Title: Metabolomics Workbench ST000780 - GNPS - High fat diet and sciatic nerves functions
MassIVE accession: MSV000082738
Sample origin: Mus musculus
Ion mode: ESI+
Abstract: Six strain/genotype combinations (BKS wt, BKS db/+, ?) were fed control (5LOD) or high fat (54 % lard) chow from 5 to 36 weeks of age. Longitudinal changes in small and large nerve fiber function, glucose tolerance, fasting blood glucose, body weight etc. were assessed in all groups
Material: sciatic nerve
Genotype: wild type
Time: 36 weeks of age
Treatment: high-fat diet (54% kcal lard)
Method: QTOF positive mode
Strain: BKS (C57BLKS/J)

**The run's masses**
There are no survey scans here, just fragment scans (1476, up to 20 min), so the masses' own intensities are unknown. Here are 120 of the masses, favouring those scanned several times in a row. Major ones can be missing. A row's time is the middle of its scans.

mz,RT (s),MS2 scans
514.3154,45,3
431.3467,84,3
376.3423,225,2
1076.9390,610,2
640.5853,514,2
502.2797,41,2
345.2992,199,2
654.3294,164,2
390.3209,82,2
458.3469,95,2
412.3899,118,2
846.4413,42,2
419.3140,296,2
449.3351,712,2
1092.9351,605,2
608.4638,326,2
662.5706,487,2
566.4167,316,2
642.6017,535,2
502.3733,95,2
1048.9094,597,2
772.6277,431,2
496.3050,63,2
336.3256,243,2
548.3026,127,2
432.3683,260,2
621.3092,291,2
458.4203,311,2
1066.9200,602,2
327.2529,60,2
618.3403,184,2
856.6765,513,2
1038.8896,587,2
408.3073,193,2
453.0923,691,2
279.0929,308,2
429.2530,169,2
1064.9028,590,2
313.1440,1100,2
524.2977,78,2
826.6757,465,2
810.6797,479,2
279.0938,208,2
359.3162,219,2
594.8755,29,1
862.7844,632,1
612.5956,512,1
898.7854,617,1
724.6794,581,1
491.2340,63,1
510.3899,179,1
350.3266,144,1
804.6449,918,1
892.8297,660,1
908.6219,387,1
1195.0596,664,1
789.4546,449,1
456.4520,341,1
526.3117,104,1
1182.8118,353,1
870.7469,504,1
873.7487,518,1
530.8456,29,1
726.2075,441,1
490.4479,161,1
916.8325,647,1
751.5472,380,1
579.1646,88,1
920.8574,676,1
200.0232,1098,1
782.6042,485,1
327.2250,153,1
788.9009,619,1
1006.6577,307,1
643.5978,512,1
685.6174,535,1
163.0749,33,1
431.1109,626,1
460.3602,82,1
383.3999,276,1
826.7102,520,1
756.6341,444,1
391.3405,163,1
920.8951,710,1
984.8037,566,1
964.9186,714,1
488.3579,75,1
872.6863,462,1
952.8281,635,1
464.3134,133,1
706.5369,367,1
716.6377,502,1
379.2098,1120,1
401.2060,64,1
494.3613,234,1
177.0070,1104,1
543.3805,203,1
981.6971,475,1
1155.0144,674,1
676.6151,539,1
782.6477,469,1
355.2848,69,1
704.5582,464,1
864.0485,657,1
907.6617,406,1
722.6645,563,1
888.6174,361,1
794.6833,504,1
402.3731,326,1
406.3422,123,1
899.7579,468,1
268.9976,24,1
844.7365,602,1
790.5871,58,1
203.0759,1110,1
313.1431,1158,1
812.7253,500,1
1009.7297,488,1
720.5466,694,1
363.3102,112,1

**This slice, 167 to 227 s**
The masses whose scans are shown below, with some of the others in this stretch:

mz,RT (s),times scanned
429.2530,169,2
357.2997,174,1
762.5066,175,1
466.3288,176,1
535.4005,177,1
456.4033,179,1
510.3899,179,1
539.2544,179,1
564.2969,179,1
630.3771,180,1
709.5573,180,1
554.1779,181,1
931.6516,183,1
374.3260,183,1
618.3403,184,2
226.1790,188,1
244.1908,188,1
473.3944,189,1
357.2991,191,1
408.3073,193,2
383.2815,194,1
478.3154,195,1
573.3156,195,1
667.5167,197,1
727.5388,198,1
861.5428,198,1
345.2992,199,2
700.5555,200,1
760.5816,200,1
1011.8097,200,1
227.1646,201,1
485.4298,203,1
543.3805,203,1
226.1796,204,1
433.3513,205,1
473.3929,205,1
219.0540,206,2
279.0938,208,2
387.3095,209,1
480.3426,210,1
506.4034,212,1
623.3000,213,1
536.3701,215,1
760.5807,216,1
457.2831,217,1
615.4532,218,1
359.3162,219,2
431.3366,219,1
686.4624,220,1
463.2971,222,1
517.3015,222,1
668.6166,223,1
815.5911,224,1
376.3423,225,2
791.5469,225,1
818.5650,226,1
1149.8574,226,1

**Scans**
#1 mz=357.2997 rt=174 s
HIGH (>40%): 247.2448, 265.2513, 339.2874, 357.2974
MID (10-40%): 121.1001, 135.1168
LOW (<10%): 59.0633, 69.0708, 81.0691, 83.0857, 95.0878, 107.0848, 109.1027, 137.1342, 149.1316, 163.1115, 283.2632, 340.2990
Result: C21H40O4, seen as [M+H]+: MG 18:1.
Peak assignments:
  m/z 81.0691 C6H9+
  m/z 83.0857 C6H11+
  m/z 107.0848 C8H11+
  m/z 109.1027 C8H13+
  m/z 135.1168 C10H15+
  m/z 149.1316 C11H17+
  m/z 265.2513 C18H33O+ (C3H8O3 lost)
  m/z 283.2632 C18H35O2+ (C3H6O2 lost)
  m/z 357.2974 C21H41O4+ precursor

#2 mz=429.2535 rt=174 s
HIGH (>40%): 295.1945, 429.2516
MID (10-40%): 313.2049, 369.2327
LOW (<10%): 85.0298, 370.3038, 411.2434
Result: Losses from the precursor: C2H4O2 to 369.2327. Tentative formulas, best first: C28H33N2O2+, score 0.69; C19H43O6P2+, score 0.22. If right, neutral C28H32N2O2, [M+H]+.

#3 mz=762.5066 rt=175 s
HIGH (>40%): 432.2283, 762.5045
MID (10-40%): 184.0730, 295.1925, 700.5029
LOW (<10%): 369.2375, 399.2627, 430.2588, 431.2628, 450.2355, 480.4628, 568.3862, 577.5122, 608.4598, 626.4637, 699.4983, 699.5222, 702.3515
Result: Ion formula probably C43H73NO8P+. The call may need more than this one scan. Estimated probability 0.51.
Peak assignments:
  m/z 184.0730 C5H15NO4P+
  m/z 295.1925 C17H27O4+
  m/z 700.5029 C42H71NO5P+ (CH2O3 lost)
  m/z 762.5045 C43H73NO8P+ precursor

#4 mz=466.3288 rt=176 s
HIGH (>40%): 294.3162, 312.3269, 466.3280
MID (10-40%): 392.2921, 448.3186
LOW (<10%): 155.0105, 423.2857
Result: C23H49NO6P+; most likely C23H48NO6P as [M+H]+. No structure assigned. Estimated probability 0.98.
Peak assignments:
  m/z 155.0105 C3H8O5P+
  m/z 294.3162 C20H40N+
  m/z 312.3269 C20H42NO+
  m/z 392.2921 C20H43NO4P+ (C3H6O2 lost)
  m/z 423.2857 C21H44O6P+ (C2H5N lost)
  m/z 448.3186 C23H47NO5P+ (H2O lost)
  m/z 466.3280 C23H49NO6P+ precursor

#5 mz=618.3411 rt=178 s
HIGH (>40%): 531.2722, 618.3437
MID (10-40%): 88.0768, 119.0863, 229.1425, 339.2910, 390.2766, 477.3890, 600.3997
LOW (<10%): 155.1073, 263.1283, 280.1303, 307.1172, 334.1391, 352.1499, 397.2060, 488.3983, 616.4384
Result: By mass alone: 119.0863 C9H11+, 88.0768 C4H10NO+.

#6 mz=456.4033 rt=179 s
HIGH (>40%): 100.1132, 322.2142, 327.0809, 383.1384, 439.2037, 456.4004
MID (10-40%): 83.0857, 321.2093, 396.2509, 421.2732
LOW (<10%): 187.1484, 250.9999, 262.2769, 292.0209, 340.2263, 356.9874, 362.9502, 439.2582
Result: By mass alone: 100.1132 C6H14N+, 83.0857 C6H11+.

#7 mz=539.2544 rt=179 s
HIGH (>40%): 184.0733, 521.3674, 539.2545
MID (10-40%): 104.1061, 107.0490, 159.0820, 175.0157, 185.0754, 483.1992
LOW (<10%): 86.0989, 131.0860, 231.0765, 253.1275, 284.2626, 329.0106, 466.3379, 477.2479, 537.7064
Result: By mass alone: 131.0860 C10H11+, 104.1061 C5H14NO+.

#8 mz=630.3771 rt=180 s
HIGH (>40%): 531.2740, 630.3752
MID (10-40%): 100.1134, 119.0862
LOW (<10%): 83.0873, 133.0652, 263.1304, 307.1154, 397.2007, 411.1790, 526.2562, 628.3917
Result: By mass alone: 119.0862 C9H11+, 100.1134 C6H14N+. Tentative formulas, best first: C32H57NO9P+, score 0.18.

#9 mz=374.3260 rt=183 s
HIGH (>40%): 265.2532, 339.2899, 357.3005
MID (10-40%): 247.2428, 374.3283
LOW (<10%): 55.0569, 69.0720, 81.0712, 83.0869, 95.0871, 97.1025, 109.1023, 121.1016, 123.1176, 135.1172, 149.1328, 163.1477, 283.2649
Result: Lipid MG 18:1 (C21H40O4, [M+NH4]+); chains and positions are not fixed. Estimated probability 0.91.
Peak assignments:
  m/z 81.0712 C6H9+
  m/z 83.0869 C6H11+
  m/z 109.1023 C8H13+
  m/z 121.1016 C9H13+
  m/z 135.1172 C10H15+
  m/z 149.1328 C11H17+
  m/z 247.2428 C18H31+
  m/z 265.2532 C18H33O+
  m/z 283.2649 C18H35O2+ (C3H9NO2 lost)
  m/z 339.2899 C21H39O3+ (H2O + NH3 lost)
  m/z 357.3005 C21H41O4+ (NH3 lost)
  m/z 374.3283 C21H44NO4+ precursor

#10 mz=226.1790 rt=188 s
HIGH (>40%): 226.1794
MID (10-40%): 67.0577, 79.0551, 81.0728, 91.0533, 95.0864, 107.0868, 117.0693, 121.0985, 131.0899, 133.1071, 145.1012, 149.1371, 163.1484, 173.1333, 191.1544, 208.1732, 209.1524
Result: Composition C13H24NO2+; not identified further. A better scan would help confirm this.

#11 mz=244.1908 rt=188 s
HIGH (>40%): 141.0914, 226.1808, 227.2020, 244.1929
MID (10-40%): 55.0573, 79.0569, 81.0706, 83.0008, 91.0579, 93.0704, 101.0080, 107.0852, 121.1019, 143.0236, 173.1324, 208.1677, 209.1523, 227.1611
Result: Composition C13H26NO3+; not identified further.

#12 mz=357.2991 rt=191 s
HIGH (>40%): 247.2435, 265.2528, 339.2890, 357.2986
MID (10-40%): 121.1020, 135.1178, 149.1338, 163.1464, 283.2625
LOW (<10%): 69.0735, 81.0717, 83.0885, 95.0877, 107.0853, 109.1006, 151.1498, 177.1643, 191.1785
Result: MG 18:1, C21H40O4, [M+H]+ (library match).
Peak assignments:
  m/z 107.0853 C8H11+
  m/z 109.1006 C8H13+
  m/z 121.1020 C9H13+
  m/z 135.1178 C10H15+
  m/z 149.1338 C11H17+
  m/z 177.1643 C13H21+
  m/z 191.1785 C14H23+
  m/z 247.2435 C18H31+
  m/z 265.2528 C18H33O+ (C3H8O3 lost)
  m/z 283.2625 C18H35O2+ (C3H6O2 lost)
  m/z 339.2890 C21H39O3+ (H2O lost)
  m/z 357.2986 C21H41O4+ precursor

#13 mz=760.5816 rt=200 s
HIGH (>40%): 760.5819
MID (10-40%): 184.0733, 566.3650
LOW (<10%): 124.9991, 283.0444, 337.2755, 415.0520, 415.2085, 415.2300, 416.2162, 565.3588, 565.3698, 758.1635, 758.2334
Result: PC 34:1, C42H82NO8P, [M+H]+; phosphatidylcholine by its class-specific fragments.
Peak assignments:
  m/z 184.0733 C5H15NO4P+
  m/z 760.5819 C42H83NO8P+ precursor

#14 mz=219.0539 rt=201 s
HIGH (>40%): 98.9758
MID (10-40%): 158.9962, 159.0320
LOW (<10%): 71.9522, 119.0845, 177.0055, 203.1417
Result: Reads as metal adduct ion. Estimated probability 0.60.

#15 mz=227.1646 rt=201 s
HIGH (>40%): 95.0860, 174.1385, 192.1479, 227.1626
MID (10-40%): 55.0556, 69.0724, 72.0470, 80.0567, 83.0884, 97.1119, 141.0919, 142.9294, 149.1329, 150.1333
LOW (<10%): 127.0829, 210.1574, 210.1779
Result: By mass alone: 149.1329 C11H17+, 95.0860 C7H11+, 55.0556 C4H7+.

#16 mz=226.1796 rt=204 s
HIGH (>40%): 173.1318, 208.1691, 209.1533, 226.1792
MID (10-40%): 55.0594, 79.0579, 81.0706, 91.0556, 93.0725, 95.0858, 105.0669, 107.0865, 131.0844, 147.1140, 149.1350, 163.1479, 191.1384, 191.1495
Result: C13H24NO2+; most likely C13H23NO2 as [M+H]+. No structure assigned. Estimated probability 0.79.
Peak assignments:
  m/z 81.0706 C6H9+
  m/z 91.0556 C7H7+
  m/z 95.0858 C7H11+
  m/z 107.0865 C8H11+
  m/z 163.1479 C12H19+ (CH5NO2 lost)
  m/z 173.1318 C13H17+ (2 H2O + NH3 lost)
  m/z 208.1691 C13H22NO+ (H2O lost)
  m/z 209.1533 C13H21O2+ (NH3 lost)
  m/z 226.1792 C13H24NO2+ precursor

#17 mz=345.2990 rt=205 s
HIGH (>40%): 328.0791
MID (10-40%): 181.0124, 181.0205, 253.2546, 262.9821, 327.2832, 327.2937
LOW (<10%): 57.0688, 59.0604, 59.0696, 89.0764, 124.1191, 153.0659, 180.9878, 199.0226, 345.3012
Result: Ion formula probably C20H41O4+. Some main peaks are unassigned, so the spectrum may be mixed.

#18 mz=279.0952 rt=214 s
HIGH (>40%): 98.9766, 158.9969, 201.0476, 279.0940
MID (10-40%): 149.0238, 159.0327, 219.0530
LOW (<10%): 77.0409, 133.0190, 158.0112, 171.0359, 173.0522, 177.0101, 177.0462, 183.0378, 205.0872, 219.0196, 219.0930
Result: Composition C18H16OP+; not identified further. Some main peaks are unassigned, so the spectrum may be mixed.

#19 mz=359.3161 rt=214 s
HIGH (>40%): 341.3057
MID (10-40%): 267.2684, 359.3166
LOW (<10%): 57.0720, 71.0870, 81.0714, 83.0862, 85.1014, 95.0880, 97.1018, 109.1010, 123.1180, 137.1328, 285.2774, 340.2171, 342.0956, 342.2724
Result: C21H42O4, [M+H]+: MG 18:0 or an isomer (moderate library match).
Peak assignments:
  m/z 71.0870 C5H11+
  m/z 83.0862 C6H11+
  m/z 85.1014 C6H13+
  m/z 97.1018 C7H13+
  m/z 109.1010 C8H13+
  m/z 123.1180 C9H15+
  m/z 137.1328 C10H17+
  m/z 267.2684 C18H35O+ (C3H8O3 lost)
  m/z 285.2774 C18H37O2+ (C3H6O2 lost)
  m/z 341.3057 C21H41O3+ (H2O lost)
  m/z 359.3166 C21H43O4+ precursor

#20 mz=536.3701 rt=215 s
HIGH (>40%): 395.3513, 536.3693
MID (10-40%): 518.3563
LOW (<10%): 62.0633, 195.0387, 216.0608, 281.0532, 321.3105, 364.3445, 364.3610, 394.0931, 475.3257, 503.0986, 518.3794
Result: Fragments are those of a lysophosphatidylethanolamine. Mass fits LPE 22:1, C27H54NO7P, as [M+H]+.
Peak assignments:
  m/z 364.3610 C24H46NO+
  m/z 395.3513 C25H47O3+
  m/z 536.3693 C27H55NO7P+ precursor

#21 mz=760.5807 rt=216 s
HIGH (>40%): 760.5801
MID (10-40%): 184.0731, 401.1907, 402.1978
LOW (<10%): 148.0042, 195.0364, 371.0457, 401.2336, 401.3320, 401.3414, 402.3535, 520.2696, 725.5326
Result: phosphatidylcholine; PC 34:1; C42H82NO8P; [M+H]+.
Peak assignments:
  m/z 184.0731 C5H15NO4P+
  m/z 760.5801 C42H83NO8P+ precursor

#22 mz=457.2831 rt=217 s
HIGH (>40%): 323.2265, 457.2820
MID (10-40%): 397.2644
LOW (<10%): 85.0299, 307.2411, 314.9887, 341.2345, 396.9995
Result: Losses from the precursor: C2H4O2 to 397.2644. Tentative formulas, best first: C30H37N2O2+, score 0.33.

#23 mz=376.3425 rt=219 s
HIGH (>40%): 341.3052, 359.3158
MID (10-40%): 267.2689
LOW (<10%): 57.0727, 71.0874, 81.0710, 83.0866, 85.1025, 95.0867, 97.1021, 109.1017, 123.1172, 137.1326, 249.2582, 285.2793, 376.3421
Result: Composition C21H46NO4+; not identified further. Estimated probability 1.00.
Peak assignments:
  m/z 85.1025 C6H13+
  m/z 95.0867 C7H11+
  m/z 267.2689 C18H35O+
  m/z 285.2793 C18H37O2+ (C3H9NO2 lost)
  m/z 341.3052 C21H41O3+ (H2O + NH3 lost)
  m/z 359.3158 C21H43O4+ (NH3 lost)
  m/z 376.3421 C21H46NO4+ precursor

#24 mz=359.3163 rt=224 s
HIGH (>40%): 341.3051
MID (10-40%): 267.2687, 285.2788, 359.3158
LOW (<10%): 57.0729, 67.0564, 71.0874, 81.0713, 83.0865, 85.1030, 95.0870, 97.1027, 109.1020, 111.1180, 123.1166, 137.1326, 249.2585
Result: C21H42O4, [M+H]+: MG 18:0 or an isomer (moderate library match).
Peak assignments:
  m/z 81.0713 C6H9+
  m/z 83.0865 C6H11+
  m/z 95.0870 C7H11+
  m/z 109.1020 C8H13+
  m/z 111.1180 C8H15+
  m/z 123.1166 C9H15+
  m/z 137.1326 C10H17+
  m/z 249.2585 C18H33+
  m/z 267.2687 C18H35O+ (C3H8O3 lost)
  m/z 285.2788 C18H37O2+ (C3H6O2 lost)
  m/z 341.3051 C21H41O3+ (H2O lost)
  m/z 359.3158 C21H43O4+ precursor

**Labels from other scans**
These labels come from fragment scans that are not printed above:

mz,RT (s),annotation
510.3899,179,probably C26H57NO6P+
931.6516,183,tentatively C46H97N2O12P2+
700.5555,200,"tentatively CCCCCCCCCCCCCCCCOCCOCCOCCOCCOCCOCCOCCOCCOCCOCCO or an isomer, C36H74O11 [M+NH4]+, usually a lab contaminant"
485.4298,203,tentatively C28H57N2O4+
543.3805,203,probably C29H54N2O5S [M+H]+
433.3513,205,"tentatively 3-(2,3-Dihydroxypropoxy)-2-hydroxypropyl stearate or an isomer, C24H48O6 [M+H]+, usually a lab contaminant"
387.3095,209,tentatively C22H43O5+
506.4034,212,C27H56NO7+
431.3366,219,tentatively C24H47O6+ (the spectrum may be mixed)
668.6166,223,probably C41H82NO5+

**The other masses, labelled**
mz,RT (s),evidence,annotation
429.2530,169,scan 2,unlabelled
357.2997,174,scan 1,"putatively MG 18:1, C21H40O4 [M+H]+"
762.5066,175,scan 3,tentatively C43H73NO8P+
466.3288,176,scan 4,probably C23H48NO6P [M+H]+
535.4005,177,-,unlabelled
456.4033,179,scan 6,unlabelled
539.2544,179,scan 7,unlabelled
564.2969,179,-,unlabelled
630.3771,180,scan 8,unlabelled
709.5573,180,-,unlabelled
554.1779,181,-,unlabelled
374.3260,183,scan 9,"MG 18:1, C21H40O4 [M+NH4]+"
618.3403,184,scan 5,unlabelled
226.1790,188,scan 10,probably C13H24NO2+
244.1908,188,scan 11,probably C13H26NO3+
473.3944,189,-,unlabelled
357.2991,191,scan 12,"putatively MG 18:1, C21H40O4 [M+H]+"
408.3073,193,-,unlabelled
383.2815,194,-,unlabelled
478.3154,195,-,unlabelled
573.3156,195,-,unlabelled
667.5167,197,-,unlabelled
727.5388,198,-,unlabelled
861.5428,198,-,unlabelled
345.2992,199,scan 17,tentatively C20H41O4+ (the spectrum may be mixed)
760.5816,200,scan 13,"PC 34:1, C42H82NO8P [M+H]+"
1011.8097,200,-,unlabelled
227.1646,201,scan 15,unlabelled
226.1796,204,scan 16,probably C13H23NO2 [M+H]+
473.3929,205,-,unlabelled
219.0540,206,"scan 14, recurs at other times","probably a metal adduct ion (perhaps background, or a peak's tail)"
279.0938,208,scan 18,probably C18H16OP+ (the spectrum may be mixed)
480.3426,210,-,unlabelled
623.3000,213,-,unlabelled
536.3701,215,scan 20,"LPE 22:1, C27H54NO7P [M+H]+"
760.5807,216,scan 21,"PC 34:1, C42H82NO8P [M+H]+"
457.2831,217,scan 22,unlabelled
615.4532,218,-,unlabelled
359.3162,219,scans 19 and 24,"tentatively MG 18:0 or an isomer, C21H42O4 [M+H]+"
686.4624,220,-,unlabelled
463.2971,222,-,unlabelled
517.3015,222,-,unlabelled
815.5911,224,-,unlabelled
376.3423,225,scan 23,C21H46NO4+
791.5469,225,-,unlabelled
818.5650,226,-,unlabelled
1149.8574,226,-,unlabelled